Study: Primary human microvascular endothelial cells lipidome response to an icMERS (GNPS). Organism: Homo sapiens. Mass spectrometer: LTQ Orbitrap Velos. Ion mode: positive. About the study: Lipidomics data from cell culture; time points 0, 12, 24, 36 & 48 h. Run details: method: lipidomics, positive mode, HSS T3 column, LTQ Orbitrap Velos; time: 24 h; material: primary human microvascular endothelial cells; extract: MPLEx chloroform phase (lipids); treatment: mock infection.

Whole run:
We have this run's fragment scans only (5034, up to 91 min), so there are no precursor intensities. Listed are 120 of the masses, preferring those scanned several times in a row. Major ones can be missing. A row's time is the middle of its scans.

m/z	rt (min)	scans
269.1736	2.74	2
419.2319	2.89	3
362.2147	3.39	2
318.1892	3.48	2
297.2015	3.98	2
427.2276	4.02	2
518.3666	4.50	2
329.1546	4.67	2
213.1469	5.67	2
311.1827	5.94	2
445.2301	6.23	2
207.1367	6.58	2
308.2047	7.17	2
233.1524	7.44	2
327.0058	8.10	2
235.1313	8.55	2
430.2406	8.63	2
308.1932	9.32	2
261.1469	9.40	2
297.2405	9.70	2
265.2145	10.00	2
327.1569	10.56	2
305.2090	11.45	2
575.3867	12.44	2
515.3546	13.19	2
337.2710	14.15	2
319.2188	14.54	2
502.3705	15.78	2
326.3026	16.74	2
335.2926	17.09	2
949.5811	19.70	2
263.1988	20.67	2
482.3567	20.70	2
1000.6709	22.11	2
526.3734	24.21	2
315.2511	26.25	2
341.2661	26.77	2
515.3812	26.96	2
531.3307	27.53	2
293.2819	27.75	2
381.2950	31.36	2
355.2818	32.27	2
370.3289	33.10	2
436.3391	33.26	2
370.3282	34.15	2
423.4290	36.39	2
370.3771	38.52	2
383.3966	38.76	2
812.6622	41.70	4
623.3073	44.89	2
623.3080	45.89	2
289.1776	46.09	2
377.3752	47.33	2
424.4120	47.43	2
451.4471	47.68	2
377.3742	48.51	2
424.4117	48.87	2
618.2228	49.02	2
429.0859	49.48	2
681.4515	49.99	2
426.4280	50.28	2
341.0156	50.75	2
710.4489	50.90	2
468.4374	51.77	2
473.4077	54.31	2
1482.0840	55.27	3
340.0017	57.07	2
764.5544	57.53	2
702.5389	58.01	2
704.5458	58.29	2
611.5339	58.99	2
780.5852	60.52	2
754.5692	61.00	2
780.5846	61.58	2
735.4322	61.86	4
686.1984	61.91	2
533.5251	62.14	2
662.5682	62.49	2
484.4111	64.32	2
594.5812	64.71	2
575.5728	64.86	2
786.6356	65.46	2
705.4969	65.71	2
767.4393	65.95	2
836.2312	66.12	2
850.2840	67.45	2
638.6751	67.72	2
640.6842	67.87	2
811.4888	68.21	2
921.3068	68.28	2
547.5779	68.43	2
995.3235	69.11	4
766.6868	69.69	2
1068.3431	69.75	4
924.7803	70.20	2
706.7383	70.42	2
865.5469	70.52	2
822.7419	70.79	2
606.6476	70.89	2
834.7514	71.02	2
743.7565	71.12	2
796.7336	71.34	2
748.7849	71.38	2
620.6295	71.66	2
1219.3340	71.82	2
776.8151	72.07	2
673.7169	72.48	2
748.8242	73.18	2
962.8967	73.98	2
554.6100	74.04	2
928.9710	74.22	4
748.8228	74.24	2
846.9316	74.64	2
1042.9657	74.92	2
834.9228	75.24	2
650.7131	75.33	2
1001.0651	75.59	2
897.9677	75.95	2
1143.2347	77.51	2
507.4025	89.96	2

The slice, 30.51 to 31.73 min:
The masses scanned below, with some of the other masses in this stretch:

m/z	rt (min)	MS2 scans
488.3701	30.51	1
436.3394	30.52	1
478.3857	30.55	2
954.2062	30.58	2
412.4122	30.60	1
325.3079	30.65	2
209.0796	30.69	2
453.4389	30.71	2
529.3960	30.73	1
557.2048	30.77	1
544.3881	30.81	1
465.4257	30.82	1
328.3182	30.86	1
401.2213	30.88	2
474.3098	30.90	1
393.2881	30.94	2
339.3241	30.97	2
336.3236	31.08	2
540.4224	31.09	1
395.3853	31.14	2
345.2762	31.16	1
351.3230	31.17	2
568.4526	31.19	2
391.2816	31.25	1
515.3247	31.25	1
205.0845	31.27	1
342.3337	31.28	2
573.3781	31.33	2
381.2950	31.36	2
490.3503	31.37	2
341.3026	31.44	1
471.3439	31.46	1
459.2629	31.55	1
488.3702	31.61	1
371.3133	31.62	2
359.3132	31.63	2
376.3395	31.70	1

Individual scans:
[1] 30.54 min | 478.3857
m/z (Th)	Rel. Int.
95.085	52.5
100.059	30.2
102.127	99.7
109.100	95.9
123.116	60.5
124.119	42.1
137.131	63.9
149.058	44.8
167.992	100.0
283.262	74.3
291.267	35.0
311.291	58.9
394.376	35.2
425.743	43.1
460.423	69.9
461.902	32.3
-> Best ion formula, uncertain: C29H52NO4+. (p = 0.80).
Annotated peaks:
- 95.085: C7H11+
- 102.127: C6H16N+
- 109.100: C8H13+
- 123.116: C9H15+
- 137.131: C10H17+
- 149.058: C9H9O2+
- 283.262: C18H35O2+
- 291.267: C20H35O+

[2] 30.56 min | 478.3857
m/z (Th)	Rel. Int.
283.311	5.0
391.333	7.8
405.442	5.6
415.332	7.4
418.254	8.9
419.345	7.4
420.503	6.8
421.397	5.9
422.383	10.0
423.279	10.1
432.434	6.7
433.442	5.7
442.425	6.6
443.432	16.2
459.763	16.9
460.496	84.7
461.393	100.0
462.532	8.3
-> Best ion formula, uncertain: C29H52NO4+. This scan alone may not settle the call. Some main peaks are unassigned, so the spectrum may be mixed.

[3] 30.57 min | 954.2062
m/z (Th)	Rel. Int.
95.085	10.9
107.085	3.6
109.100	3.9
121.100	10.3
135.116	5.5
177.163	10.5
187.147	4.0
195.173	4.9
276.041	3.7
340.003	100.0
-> Small ions: 135.116 C10H15+, 121.100 C9H13+, 95.085 C7H11+.

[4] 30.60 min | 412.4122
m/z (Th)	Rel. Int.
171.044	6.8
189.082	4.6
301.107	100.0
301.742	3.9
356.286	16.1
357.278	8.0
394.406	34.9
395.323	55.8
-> Best ion formula, uncertain: C26H54NO2+. Some main peaks are unassigned, so the spectrum may be mixed.

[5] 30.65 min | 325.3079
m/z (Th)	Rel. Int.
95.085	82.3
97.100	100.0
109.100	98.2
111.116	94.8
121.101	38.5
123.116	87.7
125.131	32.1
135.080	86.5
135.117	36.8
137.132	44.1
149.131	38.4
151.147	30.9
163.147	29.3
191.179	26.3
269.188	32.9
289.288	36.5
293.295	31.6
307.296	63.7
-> Likely formula C21H40O2 ([M+H]+, ion C21H41O2+). (p = 0.90).
Annotated peaks:
- 95.085: C7H11+
- 97.100: C7H13+
- 109.100: C8H13+
- 111.116: C8H15+
- 121.101: C9H13+
- 123.116: C9H15+
- 125.131: C9H17+
- 135.117: C10H15+
- 137.132: C10H17+
- 149.131: C11H17+
- 151.147: C11H19+
- 163.147: C12H19+
- 289.288: C21H37+ (2 H2O lost)

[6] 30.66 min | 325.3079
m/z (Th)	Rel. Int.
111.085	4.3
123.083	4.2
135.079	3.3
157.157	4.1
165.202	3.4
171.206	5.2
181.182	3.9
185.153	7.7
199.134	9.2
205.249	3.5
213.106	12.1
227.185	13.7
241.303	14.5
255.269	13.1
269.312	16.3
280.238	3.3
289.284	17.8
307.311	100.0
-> The ion is C21H41O2+. This scan alone may not settle the call. Some main peaks are unassigned, so the spectrum may be mixed.

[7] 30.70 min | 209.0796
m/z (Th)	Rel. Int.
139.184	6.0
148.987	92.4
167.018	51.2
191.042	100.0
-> Best ion formula, uncertain: C11H13O4+. This scan alone may not settle the call. Some main peaks are unassigned, so the spectrum may be mixed.

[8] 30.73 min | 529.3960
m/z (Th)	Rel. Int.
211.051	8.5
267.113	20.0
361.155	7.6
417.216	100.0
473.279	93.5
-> Best ion formula, uncertain: C32H53N2O4+. This ion alone may not settle the call. Some main peaks are unassigned, so the spectrum may be mixed.

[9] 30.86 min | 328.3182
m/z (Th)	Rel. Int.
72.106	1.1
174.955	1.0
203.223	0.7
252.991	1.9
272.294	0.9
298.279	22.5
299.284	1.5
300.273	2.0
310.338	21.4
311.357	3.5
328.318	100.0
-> Best ion formula, uncertain: C20H42NO2+.

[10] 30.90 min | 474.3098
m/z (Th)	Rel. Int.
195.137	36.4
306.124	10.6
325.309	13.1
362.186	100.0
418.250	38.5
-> Candidate ion formulas, none certain: C28H45NO3P+, score 0.25.

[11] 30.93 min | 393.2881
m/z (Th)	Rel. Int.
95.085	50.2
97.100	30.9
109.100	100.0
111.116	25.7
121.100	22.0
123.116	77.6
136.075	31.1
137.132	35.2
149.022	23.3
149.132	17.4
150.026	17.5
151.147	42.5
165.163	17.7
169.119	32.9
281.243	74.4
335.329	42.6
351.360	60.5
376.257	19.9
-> Small ions: 165.163 C12H21+, 151.147 C11H19+, 149.132 C11H17+, 137.132 C10H17+, 136.075 C8H10NO+, 123.116 C9H15+, 121.100 C9H13+, 111.116 C8H15+, 109.100 C8H13+, 97.100 C7H13+, 95.085 C7H11+.

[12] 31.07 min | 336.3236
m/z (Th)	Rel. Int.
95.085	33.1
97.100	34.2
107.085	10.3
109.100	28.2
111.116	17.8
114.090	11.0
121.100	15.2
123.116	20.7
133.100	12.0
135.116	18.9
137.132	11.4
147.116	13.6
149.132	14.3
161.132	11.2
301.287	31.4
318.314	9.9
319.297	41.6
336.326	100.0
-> A weak lead: FA 22:2 amide, C22H41NO, [M+H]+. (p = 0.78).
Annotated peaks:
- 95.085: C7H11+
- 97.100: C7H13+
- 107.085: C8H11+
- 109.100: C8H13+
- 111.116: C8H15+
- 114.090: C6H12NO+
- 121.100: C9H13+
- 123.116: C9H15+
- 133.100: C10H13+
- 135.116: C10H15+
- 137.132: C10H17+
- 147.116: C11H15+
- 149.132: C11H17+
- 161.132: C12H17+
- 301.287: C22H37+ (H2O + NH3 lost)
- 318.314: C22H40N+ (H2O lost)
- 319.297: C22H39O+ (NH3 lost)
- 336.326: precursor

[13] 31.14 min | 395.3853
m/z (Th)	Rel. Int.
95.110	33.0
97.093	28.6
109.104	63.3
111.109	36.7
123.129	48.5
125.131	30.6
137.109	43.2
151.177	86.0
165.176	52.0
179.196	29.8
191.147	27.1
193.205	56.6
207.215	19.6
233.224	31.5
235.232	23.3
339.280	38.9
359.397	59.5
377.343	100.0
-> The ion is C26H51O2+. This scan alone may not settle the call. Some main peaks are unassigned, so the spectrum may be mixed.

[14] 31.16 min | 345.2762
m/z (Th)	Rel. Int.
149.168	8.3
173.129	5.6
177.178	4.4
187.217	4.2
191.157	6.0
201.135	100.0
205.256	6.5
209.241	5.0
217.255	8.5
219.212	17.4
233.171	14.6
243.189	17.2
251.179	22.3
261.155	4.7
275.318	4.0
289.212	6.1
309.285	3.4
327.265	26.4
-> Best ion formula, uncertain: C23H37O2+.

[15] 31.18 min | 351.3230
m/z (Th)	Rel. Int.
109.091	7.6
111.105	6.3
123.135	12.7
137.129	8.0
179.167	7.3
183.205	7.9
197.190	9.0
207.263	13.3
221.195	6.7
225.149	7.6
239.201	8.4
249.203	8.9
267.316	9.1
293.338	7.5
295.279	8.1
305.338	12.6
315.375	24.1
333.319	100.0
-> The ion is C23H43O2+. This scan alone may not settle the call. Some main peaks are unassigned, so the spectrum may be mixed.

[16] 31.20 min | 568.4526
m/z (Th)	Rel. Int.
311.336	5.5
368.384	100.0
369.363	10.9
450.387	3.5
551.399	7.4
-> The ion is C33H62NO6+. This scan alone may not settle the call.

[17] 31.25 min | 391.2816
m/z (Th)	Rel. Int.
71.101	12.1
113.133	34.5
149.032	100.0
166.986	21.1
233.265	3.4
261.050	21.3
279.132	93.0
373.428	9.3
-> The ion is C24H39O4+. This scan alone may not settle the call. Some main peaks are unassigned, so the spectrum may be mixed.

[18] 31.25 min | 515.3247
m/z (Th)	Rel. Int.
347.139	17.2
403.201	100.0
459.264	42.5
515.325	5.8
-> Likely formula C31H47O4P ([M+H]+, ion C31H48O4P+). (p = 0.85).
Annotated peaks:
- 347.139: C19H24O4P+
- 403.201: C23H32O4P+
- 459.264: C27H40O4P+ (C4H8 lost)
- 515.325: precursor

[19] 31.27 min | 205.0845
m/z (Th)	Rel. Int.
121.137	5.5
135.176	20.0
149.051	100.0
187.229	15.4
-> Best ion formula, uncertain: C12H13O3+. This scan alone may not settle the call. Some main peaks are unassigned, so the spectrum may be mixed.

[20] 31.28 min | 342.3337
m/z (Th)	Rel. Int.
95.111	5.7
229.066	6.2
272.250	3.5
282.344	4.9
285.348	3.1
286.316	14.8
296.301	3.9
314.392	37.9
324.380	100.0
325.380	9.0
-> Best ion formula, uncertain: C21H44NO2+. This scan alone may not settle the call. Some main peaks are unassigned, so the spectrum may be mixed.

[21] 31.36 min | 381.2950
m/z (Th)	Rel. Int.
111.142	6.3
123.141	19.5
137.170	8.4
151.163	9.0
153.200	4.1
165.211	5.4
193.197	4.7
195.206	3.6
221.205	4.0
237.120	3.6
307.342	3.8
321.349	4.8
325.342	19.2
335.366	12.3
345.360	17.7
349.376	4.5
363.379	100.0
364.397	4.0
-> Best ion formula, uncertain: C21H42NaO4+. This scan alone may not settle the call.

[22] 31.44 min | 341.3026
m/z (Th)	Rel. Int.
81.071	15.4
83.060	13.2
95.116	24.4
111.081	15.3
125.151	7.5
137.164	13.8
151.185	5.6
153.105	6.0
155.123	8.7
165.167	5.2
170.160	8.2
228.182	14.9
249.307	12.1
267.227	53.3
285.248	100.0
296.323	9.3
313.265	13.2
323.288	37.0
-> The ion is C21H41O3+. This scan alone may not settle the call.

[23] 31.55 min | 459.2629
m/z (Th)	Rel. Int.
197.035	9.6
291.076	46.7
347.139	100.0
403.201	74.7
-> Best ion formula, uncertain: C27H40O4P+. (p = 0.54).
Annotated peaks:
- 197.035: C9H10O3P+
- 291.076: C15H16O4P+
- 347.139: C19H24O4P+
- 403.201: C23H32O4P+ (C4H8 lost)

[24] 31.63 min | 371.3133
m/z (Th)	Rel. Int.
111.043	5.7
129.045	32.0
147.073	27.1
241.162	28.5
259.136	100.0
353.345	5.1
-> The ion is C22H43O4+. This scan alone may not settle the call. Some main peaks are unassigned, so the spectrum may be mixed.

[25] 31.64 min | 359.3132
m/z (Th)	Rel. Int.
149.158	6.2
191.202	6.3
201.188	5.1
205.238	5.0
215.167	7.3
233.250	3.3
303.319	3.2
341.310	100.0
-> Best ion formula, uncertain: C21H43O4+.

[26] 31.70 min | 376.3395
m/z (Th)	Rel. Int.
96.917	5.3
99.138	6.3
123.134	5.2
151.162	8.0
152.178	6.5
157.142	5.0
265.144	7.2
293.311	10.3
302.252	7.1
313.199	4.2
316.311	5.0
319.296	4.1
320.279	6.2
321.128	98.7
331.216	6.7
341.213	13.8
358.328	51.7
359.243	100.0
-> Best ion formula, uncertain: C21H46NO4+.

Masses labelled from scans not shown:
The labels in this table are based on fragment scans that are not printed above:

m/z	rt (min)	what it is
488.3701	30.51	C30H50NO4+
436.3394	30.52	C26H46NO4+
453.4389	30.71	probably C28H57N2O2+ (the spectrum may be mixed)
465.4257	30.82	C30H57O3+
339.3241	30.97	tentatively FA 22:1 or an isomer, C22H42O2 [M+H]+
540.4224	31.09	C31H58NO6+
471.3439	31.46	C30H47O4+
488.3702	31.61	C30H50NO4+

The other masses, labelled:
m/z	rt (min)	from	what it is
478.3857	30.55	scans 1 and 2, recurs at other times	tentatively C29H52NO4+ (perhaps background, or a peak's tail)
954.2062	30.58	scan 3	unlabelled
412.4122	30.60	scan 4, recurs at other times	tentatively C26H54NO2+ (the spectrum may be mixed) (perhaps background, or a peak's tail)
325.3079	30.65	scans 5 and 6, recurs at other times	probably C21H40O2 [M+H]+ (perhaps background, or a peak's tail)
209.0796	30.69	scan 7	tentatively C11H13O4+ (the spectrum may be mixed)
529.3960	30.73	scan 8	tentatively C32H53N2O4+ (the spectrum may be mixed)
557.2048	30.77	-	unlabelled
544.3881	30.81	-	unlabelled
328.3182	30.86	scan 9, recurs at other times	tentatively C20H42NO2+ (perhaps background, or a peak's tail)
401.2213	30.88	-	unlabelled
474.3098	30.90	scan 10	unlabelled
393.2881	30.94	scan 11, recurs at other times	unlabelled (perhaps background, or a peak's tail)
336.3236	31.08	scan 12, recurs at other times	tentatively FA 22:2 amide, C22H41NO [M+H]+, usually a lab contaminant (perhaps background, or a peak's tail)
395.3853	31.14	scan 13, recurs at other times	probably C26H51O2+ (the spectrum may be mixed) (perhaps background, or a peak's tail)
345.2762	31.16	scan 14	tentatively C23H37O2+
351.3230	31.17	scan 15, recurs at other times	probably C23H43O2+ (the spectrum may be mixed) (perhaps background, or a peak's tail)
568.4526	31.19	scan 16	probably C33H62NO6+
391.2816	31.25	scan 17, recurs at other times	probably C24H39O4+ (the spectrum may be mixed) (perhaps background, or a peak's tail)
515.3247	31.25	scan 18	probably C31H47O4P [M+H]+
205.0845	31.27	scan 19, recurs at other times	tentatively C12H13O3+ (the spectrum may be mixed) (perhaps background, or a peak's tail)
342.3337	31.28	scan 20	tentatively C21H44NO2+ (the spectrum may be mixed)
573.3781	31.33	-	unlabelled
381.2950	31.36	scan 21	tentatively C21H42NaO4+
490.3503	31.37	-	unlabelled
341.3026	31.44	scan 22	probably C21H41O3+
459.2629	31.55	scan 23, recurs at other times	tentatively C27H40O4P+ (perhaps background, or a peak's tail)
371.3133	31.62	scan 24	probably C22H43O4+ (the spectrum may be mixed)
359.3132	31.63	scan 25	tentatively C21H43O4+
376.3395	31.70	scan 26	tentatively C21H46NO4+